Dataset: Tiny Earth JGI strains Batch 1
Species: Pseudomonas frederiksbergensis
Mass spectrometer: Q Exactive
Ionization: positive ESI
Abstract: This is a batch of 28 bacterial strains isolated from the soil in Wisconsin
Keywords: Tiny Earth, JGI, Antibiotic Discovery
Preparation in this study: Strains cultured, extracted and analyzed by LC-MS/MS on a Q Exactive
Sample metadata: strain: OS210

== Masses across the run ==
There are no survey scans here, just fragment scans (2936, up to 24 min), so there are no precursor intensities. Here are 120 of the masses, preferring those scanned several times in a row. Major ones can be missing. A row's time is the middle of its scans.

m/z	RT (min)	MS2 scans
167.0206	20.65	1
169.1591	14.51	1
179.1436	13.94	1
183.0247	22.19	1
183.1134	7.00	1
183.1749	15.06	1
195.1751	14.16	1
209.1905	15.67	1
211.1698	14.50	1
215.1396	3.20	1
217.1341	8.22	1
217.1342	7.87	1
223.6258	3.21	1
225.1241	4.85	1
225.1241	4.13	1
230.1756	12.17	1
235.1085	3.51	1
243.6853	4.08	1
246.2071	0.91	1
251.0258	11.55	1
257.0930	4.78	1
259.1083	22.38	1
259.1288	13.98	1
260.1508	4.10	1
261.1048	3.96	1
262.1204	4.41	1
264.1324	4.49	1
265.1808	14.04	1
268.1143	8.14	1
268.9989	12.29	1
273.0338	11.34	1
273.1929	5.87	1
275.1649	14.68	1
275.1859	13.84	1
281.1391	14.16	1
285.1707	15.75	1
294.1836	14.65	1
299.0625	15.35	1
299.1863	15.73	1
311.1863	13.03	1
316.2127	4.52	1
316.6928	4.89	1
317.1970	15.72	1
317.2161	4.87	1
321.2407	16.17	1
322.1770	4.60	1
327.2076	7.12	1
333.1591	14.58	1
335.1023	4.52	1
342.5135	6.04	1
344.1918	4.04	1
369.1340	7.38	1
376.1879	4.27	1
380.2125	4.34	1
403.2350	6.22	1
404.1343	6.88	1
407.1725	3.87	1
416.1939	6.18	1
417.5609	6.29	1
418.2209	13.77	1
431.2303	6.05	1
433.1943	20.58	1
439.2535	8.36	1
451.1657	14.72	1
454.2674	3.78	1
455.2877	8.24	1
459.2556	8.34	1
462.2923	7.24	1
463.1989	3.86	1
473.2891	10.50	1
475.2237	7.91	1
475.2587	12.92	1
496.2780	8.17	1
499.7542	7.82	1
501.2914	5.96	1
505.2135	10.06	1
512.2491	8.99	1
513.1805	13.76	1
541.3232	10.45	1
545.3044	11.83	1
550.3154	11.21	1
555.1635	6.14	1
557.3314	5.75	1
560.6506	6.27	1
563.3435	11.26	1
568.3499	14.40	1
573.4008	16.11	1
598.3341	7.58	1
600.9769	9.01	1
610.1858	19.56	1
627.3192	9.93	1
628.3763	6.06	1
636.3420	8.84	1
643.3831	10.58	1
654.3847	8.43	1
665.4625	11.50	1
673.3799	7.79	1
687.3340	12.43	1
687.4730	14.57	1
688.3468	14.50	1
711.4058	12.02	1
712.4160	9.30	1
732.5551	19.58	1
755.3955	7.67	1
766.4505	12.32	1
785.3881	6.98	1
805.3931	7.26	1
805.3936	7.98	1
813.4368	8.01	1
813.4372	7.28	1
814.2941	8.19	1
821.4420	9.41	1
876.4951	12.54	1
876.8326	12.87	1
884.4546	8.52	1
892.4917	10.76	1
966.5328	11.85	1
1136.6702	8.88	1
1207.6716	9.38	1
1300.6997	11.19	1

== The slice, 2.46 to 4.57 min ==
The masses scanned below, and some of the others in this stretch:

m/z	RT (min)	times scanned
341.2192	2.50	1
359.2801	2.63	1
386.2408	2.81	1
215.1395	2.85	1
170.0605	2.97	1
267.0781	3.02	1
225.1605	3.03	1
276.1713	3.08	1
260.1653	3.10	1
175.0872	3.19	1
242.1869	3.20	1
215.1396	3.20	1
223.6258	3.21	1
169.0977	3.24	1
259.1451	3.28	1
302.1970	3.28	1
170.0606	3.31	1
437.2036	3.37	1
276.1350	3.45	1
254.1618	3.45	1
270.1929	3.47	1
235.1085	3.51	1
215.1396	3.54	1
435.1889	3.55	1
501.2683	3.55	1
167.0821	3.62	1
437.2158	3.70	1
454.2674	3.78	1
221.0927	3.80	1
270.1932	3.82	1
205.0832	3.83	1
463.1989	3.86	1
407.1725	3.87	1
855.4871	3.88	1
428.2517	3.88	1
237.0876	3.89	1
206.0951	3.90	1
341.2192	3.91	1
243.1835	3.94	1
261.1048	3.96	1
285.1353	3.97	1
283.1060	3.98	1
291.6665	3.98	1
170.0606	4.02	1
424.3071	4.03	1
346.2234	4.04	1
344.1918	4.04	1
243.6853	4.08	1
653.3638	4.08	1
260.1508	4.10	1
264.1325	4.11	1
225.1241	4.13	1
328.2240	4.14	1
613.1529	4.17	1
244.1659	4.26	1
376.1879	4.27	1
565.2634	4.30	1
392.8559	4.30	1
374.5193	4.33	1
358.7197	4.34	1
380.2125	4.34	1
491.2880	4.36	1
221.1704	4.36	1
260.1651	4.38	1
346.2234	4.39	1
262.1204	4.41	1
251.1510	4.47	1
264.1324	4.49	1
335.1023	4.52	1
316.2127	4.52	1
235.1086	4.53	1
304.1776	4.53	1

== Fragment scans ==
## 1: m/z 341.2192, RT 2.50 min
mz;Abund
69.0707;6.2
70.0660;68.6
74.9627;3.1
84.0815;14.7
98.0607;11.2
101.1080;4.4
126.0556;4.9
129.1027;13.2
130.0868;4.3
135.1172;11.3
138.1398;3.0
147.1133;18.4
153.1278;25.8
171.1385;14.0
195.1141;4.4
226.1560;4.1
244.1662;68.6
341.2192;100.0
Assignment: [M+H]+ of C16H28N4O4; probably prolylprolyllysine, NCCCCC(NC(=O)C1CCCN1C(=O)C1CCCN1)C(=O)O or a near isomer. Class: Polypeptides.
Possible structures for C16H28N4O4 [M+H]+ (probability): 48% prolylprolyllysine, NCCCCC(NC(=O)C1CCCN1C(=O)C1CCCN1)C(=O)O; 52% none of these

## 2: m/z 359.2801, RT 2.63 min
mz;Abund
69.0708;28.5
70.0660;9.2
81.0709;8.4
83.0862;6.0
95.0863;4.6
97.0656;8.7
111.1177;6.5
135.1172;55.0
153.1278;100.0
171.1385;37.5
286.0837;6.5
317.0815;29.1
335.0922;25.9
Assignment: C20H39O5+; most likely C20H38O5 as [M+H]+. No structure assigned. Class: Fatty Acyls.

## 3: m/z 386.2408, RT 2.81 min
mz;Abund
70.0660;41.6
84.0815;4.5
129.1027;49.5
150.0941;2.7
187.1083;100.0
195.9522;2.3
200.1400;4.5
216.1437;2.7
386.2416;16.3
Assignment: C17H32N5O5+; most likely C17H31N5O5 as [M+H]+. No structure assigned. Class: Polypeptides.
Possible structures for C17H31N5O5 [M+H]+ (probability): 14% CC(NC(=O)C1CCCN1C(=O)C(C)NC(=O)C(N)CCCCN)C(=O)O (in silico); 3% CC(N)C(=O)NC(CCCCN)C(=O)N1CCCC1C(=O)NC(C)C(=O)O (in silico); 83% none of these

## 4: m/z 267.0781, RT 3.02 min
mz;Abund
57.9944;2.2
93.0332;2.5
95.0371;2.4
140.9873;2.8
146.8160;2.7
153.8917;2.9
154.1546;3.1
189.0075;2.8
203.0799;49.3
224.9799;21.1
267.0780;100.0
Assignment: C10H16N2NaO3S+; most likely C10H16N2O3S as [M+Na]+. No structure assigned. Class: Carboxylic acids and derivatives. Another ion of the same compound would help confirm this.

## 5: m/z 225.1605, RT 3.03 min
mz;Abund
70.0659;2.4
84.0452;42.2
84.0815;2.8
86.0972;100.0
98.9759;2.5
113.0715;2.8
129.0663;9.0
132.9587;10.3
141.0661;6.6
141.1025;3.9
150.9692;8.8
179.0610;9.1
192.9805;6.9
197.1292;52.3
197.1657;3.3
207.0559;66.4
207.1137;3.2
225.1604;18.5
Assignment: Ion formula C12H21N2O2+; adduct and structure open.

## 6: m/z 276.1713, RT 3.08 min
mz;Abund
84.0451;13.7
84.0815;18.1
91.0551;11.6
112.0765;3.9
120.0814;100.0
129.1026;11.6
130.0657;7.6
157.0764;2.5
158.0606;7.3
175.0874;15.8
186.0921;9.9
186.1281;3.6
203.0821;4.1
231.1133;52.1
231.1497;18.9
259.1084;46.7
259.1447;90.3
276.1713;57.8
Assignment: Ion formula probably C15H22N3O2+.
Possible structures for C15H21N3O2 [M+H]+ (probability): 38% 3-(4-aminobutyl)-6-benzylpiperazine-2,5-dione, NCCCCC1NC(=O)C(Cc2ccccc2)NC1=O; 62% none of these

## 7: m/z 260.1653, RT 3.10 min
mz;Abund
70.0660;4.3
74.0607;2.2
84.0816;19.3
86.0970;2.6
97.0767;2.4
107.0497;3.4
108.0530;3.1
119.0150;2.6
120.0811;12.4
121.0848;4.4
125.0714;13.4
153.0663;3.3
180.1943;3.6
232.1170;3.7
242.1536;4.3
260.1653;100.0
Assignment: Ion formula C16H22NO2+; adduct and structure open.

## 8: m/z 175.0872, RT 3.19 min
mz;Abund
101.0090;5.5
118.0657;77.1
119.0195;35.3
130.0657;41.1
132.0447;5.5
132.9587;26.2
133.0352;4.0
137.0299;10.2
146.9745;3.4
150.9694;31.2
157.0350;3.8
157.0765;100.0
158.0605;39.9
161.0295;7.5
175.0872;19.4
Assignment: Ion formula C10H11N2O+; adduct and structure open. Possibly formed in the source.

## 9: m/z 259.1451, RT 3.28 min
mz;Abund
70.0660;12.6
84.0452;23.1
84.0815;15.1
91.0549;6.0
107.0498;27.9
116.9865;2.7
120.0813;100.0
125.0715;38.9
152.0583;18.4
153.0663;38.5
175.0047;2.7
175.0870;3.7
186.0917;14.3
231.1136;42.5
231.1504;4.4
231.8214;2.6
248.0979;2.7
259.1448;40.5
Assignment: Ion formula C15H19N2O2+; adduct and structure open.

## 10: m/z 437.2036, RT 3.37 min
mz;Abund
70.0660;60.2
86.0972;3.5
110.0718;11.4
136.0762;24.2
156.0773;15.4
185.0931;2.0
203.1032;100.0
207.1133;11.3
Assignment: C20H29N4O7+; most likely C20H28N4O7 as [M+H]+. No structure assigned. Class: Polypeptides.
Possible structures for C20H28N4O7 [M+H]+ (probability): 10% CC(NC(=O)C(N)Cc1ccc(O)cc1)C(=O)N1CCCC1C(=O)NC(CO)C(=O)O (in silico); 6% CC(N)C(=O)NC(Cc1ccc(O)cc1)C(=O)N1CCCC1C(=O)NC(CO)C(=O)O (in silico); 84% none of these

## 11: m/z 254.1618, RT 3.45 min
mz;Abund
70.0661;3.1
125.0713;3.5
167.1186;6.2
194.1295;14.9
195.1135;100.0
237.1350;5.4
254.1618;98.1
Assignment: Ion formula C11H20N5O2+; adduct and structure open. Class: Carboxylic acids and derivatives.

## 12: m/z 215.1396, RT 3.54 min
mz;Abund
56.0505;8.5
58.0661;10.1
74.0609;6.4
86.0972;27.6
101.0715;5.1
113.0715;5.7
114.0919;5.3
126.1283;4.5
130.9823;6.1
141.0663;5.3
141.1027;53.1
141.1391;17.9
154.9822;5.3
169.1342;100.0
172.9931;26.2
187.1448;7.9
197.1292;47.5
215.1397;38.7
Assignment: C10H19N2O3+; most likely C10H18N2O3 as [M+H]+. No structure assigned.
Possible structures for C10H18N2O3 [M+H]+ (probability): 13% CC(C)CC1NC(=O)C(C(C)O)NC1=O; 7% 3-butan-2-yl-6-(1-hydroxyethyl)piperazine-2,5-dione, CCC(C)C1NC(=O)C(C(C)O)NC1=O (in silico); 3% CC(C)CC1NC(C(C)C(=O)O)NC1=O; 77% none of these

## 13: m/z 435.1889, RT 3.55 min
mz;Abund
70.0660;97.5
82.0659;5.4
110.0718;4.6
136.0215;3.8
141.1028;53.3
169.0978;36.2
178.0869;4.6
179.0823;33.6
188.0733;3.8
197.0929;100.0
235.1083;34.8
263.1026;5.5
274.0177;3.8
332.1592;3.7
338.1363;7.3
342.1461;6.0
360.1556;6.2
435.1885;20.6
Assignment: C20H27N4O7+; most likely C20H26N4O7 as [M+H]+. No structure assigned.

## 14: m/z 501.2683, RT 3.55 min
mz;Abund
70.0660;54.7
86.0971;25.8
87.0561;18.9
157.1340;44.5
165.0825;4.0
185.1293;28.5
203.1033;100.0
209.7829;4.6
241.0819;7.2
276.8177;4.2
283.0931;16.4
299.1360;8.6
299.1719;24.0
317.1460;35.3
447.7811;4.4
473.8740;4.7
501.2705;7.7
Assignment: C21H37N6O8+; most likely C21H36N6O8 as [M+H]+. No structure assigned. Class: Polypeptides.
Possible structures for C21H36N6O8 [M+H]+ (probability): 16% CC(C)CC(NC(=O)C(C)N)C(=O)NC(CC(N)=O)C(=O)N1CCCC1C(=O)NC(CO)C(=O)O (in silico); 3% CC(C)CC(NC(=O)C(C)N)C(=O)NC(CC(N)=O)C(=O)NC(CO)C(=O)N1CCCC1C(=O)O; 81% none of these

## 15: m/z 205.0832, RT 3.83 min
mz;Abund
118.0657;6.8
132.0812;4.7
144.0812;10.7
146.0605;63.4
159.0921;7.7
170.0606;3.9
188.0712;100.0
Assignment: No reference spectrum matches. No confident formula. By mass alone: 159.0921 C10H11N2+.

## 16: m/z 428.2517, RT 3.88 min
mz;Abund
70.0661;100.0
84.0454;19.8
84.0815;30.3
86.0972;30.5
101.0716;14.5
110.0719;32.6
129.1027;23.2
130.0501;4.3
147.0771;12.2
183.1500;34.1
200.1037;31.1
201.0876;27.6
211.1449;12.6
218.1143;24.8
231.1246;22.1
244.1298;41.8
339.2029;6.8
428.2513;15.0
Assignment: [M+H]+ of C19H33N5O6; a weak lead is CCC(C)C(NC(=O)C1CCCN1)C(=O)NC(CCC(N)=O)C(=O)NC(C)C(=O)O or something close to it. Class: Polypeptides.
Possible structures for C19H33N5O6 [M+H]+ (probability): 23% CCC(C)C(NC(=O)C1CCCN1)C(=O)NC(CCC(N)=O)C(=O)NC(C)C(=O)O; 13% CC(C)CC(NC(=O)C1CCCN1)C(=O)NC(CCC(N)=O)C(=O)NC(C)C(=O)O; 64% none of these

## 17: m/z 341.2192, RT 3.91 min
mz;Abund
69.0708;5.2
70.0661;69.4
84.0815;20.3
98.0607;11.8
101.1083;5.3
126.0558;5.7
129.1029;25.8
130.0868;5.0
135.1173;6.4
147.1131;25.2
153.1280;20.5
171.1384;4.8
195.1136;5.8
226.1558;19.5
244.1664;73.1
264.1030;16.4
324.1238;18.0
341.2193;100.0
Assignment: [M+H]+ of C16H28N4O4; probably prolylprolyllysine, NCCCCC(NC(=O)C1CCCN1C(=O)C1CCCN1)C(=O)O or a near isomer. Class: Polypeptides.
Possible structures for C16H28N4O4 [M+H]+ (probability): 30% prolylprolyllysine, NCCCCC(NC(=O)C1CCCN1C(=O)C1CCCN1)C(=O)O; 70% none of these

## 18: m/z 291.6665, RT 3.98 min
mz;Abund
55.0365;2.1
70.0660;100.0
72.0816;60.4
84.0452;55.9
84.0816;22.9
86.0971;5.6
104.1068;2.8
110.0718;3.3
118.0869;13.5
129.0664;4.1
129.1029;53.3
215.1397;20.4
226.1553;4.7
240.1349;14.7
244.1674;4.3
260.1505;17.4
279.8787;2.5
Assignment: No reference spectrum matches. No confident formula. By mass alone: 86.0971 C5H12N+, 84.0816 C5H10N+, 84.0452 C4H6NO+.

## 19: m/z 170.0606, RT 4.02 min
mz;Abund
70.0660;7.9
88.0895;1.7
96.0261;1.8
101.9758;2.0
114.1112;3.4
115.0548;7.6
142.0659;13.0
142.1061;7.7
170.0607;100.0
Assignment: Ion formula C11H8NO+; adduct and structure open.

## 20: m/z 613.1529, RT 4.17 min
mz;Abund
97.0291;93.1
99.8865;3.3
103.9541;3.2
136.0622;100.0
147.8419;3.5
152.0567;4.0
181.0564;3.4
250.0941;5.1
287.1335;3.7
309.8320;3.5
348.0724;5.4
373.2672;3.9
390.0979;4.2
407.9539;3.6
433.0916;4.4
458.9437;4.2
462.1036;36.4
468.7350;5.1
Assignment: C20H26N10O11P+; most likely C20H25N10O11P as [M+H]+. No structure assigned. Class: Purine nucleotides.
Possible structures for C20H25N10O11P [M+H]+ (probability): 14% Nc1nc2c(ncn2C2OC(CO)C(OP(=O)(O)OCC3OC(n4cnc5c(N)ncnc54)C(O)C3O)C2O)c(=O)[nH]1; 10% Nc1nc2c(ncn2C2OC(CO)C(O)C2OP(=O)(O)OCC2OC(n3cnc4c(N)ncnc43)C(O)C2O)c(=O)[nH]1; 8% Nc1nc2c(ncn2C2OC(COP(=O)(O)OC3C(CO)OC(n4cnc5c(N)ncnc54)C3O)C(O)C2O)c(=O)[nH]1; 68% none of these

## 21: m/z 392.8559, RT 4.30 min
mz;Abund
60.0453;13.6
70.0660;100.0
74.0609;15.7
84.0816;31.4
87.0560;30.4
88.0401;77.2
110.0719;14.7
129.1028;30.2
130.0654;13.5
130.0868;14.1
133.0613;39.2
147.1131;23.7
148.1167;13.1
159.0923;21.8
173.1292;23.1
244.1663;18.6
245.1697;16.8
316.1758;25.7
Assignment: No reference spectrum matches. No confident formula. By mass alone: 173.1292 C8H17N2O2+, 147.1131 C6H15N2O2+, 129.1028 C6H13N2O+, 88.0401 C3H6NO2+, 87.0560 C3H7N2O+.

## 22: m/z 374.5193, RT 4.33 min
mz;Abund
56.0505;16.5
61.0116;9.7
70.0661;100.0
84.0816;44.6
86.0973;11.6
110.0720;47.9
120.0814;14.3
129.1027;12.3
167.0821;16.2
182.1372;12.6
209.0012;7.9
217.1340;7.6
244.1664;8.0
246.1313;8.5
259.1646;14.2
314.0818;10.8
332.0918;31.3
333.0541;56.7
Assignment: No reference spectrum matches. No confident formula. By mass alone: 167.0821 C8H11N2O2+, 129.1027 C6H13N2O+, 120.0814 C8H10N+, 110.0720 C5H8N3+, 86.0973 C5H12N+.

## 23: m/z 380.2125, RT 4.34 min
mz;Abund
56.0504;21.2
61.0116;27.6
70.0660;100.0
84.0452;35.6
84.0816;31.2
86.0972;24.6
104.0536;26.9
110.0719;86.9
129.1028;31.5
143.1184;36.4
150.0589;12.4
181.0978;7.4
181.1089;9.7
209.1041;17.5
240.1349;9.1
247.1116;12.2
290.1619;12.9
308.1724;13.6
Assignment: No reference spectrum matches. No confident formula. By mass alone: 143.1184 C7H15N2O+, 129.1028 C6H13N2O+, 110.0719 C5H8N3+, 86.0972 C5H12N+.

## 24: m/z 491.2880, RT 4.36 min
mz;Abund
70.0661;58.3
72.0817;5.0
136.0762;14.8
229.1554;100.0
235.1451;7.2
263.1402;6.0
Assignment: Ion formula probably C25H39N4O6+.

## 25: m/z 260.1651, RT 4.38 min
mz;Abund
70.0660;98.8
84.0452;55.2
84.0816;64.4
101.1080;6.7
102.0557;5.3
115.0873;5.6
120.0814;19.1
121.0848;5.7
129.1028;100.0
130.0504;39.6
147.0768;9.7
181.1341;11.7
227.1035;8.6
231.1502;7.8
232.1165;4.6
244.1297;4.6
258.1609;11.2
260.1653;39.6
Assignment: C16H22NO2+; most likely C16H21NO2 as [M+H]+. No structure assigned.

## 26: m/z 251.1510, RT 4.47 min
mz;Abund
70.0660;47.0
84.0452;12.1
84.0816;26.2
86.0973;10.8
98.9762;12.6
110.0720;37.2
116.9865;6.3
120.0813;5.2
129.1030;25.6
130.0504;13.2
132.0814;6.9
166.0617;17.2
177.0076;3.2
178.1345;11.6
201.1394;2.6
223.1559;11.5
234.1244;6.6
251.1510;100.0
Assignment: Ion formula C12H19N4O2+; adduct and structure open. Class: Carboxylic acids and derivatives.

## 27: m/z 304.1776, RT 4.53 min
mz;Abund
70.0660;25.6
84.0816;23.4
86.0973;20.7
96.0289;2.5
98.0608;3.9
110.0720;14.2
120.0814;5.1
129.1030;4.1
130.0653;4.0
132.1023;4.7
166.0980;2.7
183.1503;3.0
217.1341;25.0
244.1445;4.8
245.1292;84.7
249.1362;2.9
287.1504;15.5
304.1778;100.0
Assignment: [M+H]+ of C15H21N5O2; a weak lead is N=C(N)NCCCC1NC(=O)C(Cc2ccccc2)NC1=O or something close to it. Class: Carboxylic acids and derivatives.
Possible structures for C15H21N5O2 [M+H]+ (probability): 32% N=C(N)NCCCC1NC(=O)C(Cc2ccccc2)NC1=O; 3% CC1(CCNC(=N)N)NC(=O)C(Cc2ccccc2)NC1=O (in silico); 65% none of these

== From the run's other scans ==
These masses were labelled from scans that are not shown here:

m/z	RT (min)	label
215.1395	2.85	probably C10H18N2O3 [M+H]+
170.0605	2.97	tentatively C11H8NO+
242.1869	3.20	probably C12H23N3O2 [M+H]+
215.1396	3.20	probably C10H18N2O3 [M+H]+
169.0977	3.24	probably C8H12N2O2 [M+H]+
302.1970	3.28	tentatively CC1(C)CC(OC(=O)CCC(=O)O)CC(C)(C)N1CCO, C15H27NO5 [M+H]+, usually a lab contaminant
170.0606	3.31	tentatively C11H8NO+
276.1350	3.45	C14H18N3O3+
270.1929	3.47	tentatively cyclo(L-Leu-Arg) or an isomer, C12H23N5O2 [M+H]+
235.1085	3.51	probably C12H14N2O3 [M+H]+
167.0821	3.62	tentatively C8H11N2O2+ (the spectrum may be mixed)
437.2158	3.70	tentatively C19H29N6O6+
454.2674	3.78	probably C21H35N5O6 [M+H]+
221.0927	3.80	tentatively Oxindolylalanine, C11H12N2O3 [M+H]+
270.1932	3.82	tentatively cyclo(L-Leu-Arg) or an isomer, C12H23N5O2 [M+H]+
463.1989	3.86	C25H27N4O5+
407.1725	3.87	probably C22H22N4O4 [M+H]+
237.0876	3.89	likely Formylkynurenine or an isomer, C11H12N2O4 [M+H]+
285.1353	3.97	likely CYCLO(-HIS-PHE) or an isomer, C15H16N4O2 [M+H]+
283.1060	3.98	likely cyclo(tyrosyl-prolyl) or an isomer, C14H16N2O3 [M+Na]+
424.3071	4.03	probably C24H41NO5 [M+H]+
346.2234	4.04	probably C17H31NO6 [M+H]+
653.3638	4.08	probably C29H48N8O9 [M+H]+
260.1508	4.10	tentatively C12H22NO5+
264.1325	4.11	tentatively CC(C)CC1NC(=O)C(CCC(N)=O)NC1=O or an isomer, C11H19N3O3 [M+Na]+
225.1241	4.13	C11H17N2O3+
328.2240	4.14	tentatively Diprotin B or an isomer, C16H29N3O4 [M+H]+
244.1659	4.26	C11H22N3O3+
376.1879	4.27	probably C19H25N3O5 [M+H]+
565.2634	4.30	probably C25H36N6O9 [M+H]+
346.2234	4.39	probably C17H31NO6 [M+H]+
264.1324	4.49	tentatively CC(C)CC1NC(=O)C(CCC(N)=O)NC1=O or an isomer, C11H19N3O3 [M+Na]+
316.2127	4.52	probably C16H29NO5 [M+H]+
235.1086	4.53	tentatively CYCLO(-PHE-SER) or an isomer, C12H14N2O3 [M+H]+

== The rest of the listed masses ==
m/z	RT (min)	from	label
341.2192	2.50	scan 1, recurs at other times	likely prolylprolyllysine or an isomer, C16H28N4O4 [M+H]+ (perhaps background, or a peak's tail)
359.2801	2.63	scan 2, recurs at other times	probably C20H38O5 [M+H]+ (perhaps background, or a peak's tail)
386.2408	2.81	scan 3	probably C17H31N5O5 [M+H]+
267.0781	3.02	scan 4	probably C10H16N2O3S [M+Na]+
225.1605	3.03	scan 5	C12H21N2O2+
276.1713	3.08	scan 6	tentatively C15H22N3O2+
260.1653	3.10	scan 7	C16H22NO2+
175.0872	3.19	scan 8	probably C10H11N2O+
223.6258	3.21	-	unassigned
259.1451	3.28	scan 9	C15H19N2O2+
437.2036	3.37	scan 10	probably C20H28N4O7 [M+H]+
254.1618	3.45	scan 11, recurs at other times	C11H20N5O2+ (perhaps background, or a peak's tail)
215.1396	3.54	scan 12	probably C10H18N2O3 [M+H]+
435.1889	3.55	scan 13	probably C20H26N4O7 [M+H]+
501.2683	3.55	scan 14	probably C21H36N6O8 [M+H]+
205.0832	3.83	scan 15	unassigned
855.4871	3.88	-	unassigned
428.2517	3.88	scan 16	tentatively CCC(C)C(NC(=O)C1CCCN1)C(=O)NC(CCC(N)=O)C(=O)NC(C)C(=O)O or an isomer, C19H33N5O6 [M+H]+
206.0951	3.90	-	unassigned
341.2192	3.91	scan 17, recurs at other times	likely prolylprolyllysine or an isomer, C16H28N4O4 [M+H]+ (perhaps background, or a peak's tail)
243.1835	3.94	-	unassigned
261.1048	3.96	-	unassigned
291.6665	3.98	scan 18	unassigned
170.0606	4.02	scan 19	probably C11H8NO+
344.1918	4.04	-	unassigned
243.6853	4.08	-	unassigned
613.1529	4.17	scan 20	probably C20H25N10O11P [M+H]+
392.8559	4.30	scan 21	unassigned
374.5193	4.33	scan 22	unassigned
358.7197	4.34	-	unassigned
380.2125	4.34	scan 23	unassigned
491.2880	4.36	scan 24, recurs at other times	tentatively C25H39N4O6+ (perhaps background, or a peak's tail)
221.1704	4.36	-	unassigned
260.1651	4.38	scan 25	probably C16H21NO2 [M+H]+
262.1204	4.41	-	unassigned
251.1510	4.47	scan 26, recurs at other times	C12H19N4O2+ (perhaps background, or a peak's tail)
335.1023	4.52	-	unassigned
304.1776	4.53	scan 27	tentatively N=C(N)NCCCC1NC(=O)C(Cc2ccccc2)NC1=O or an isomer, C15H21N5O2 [M+H]+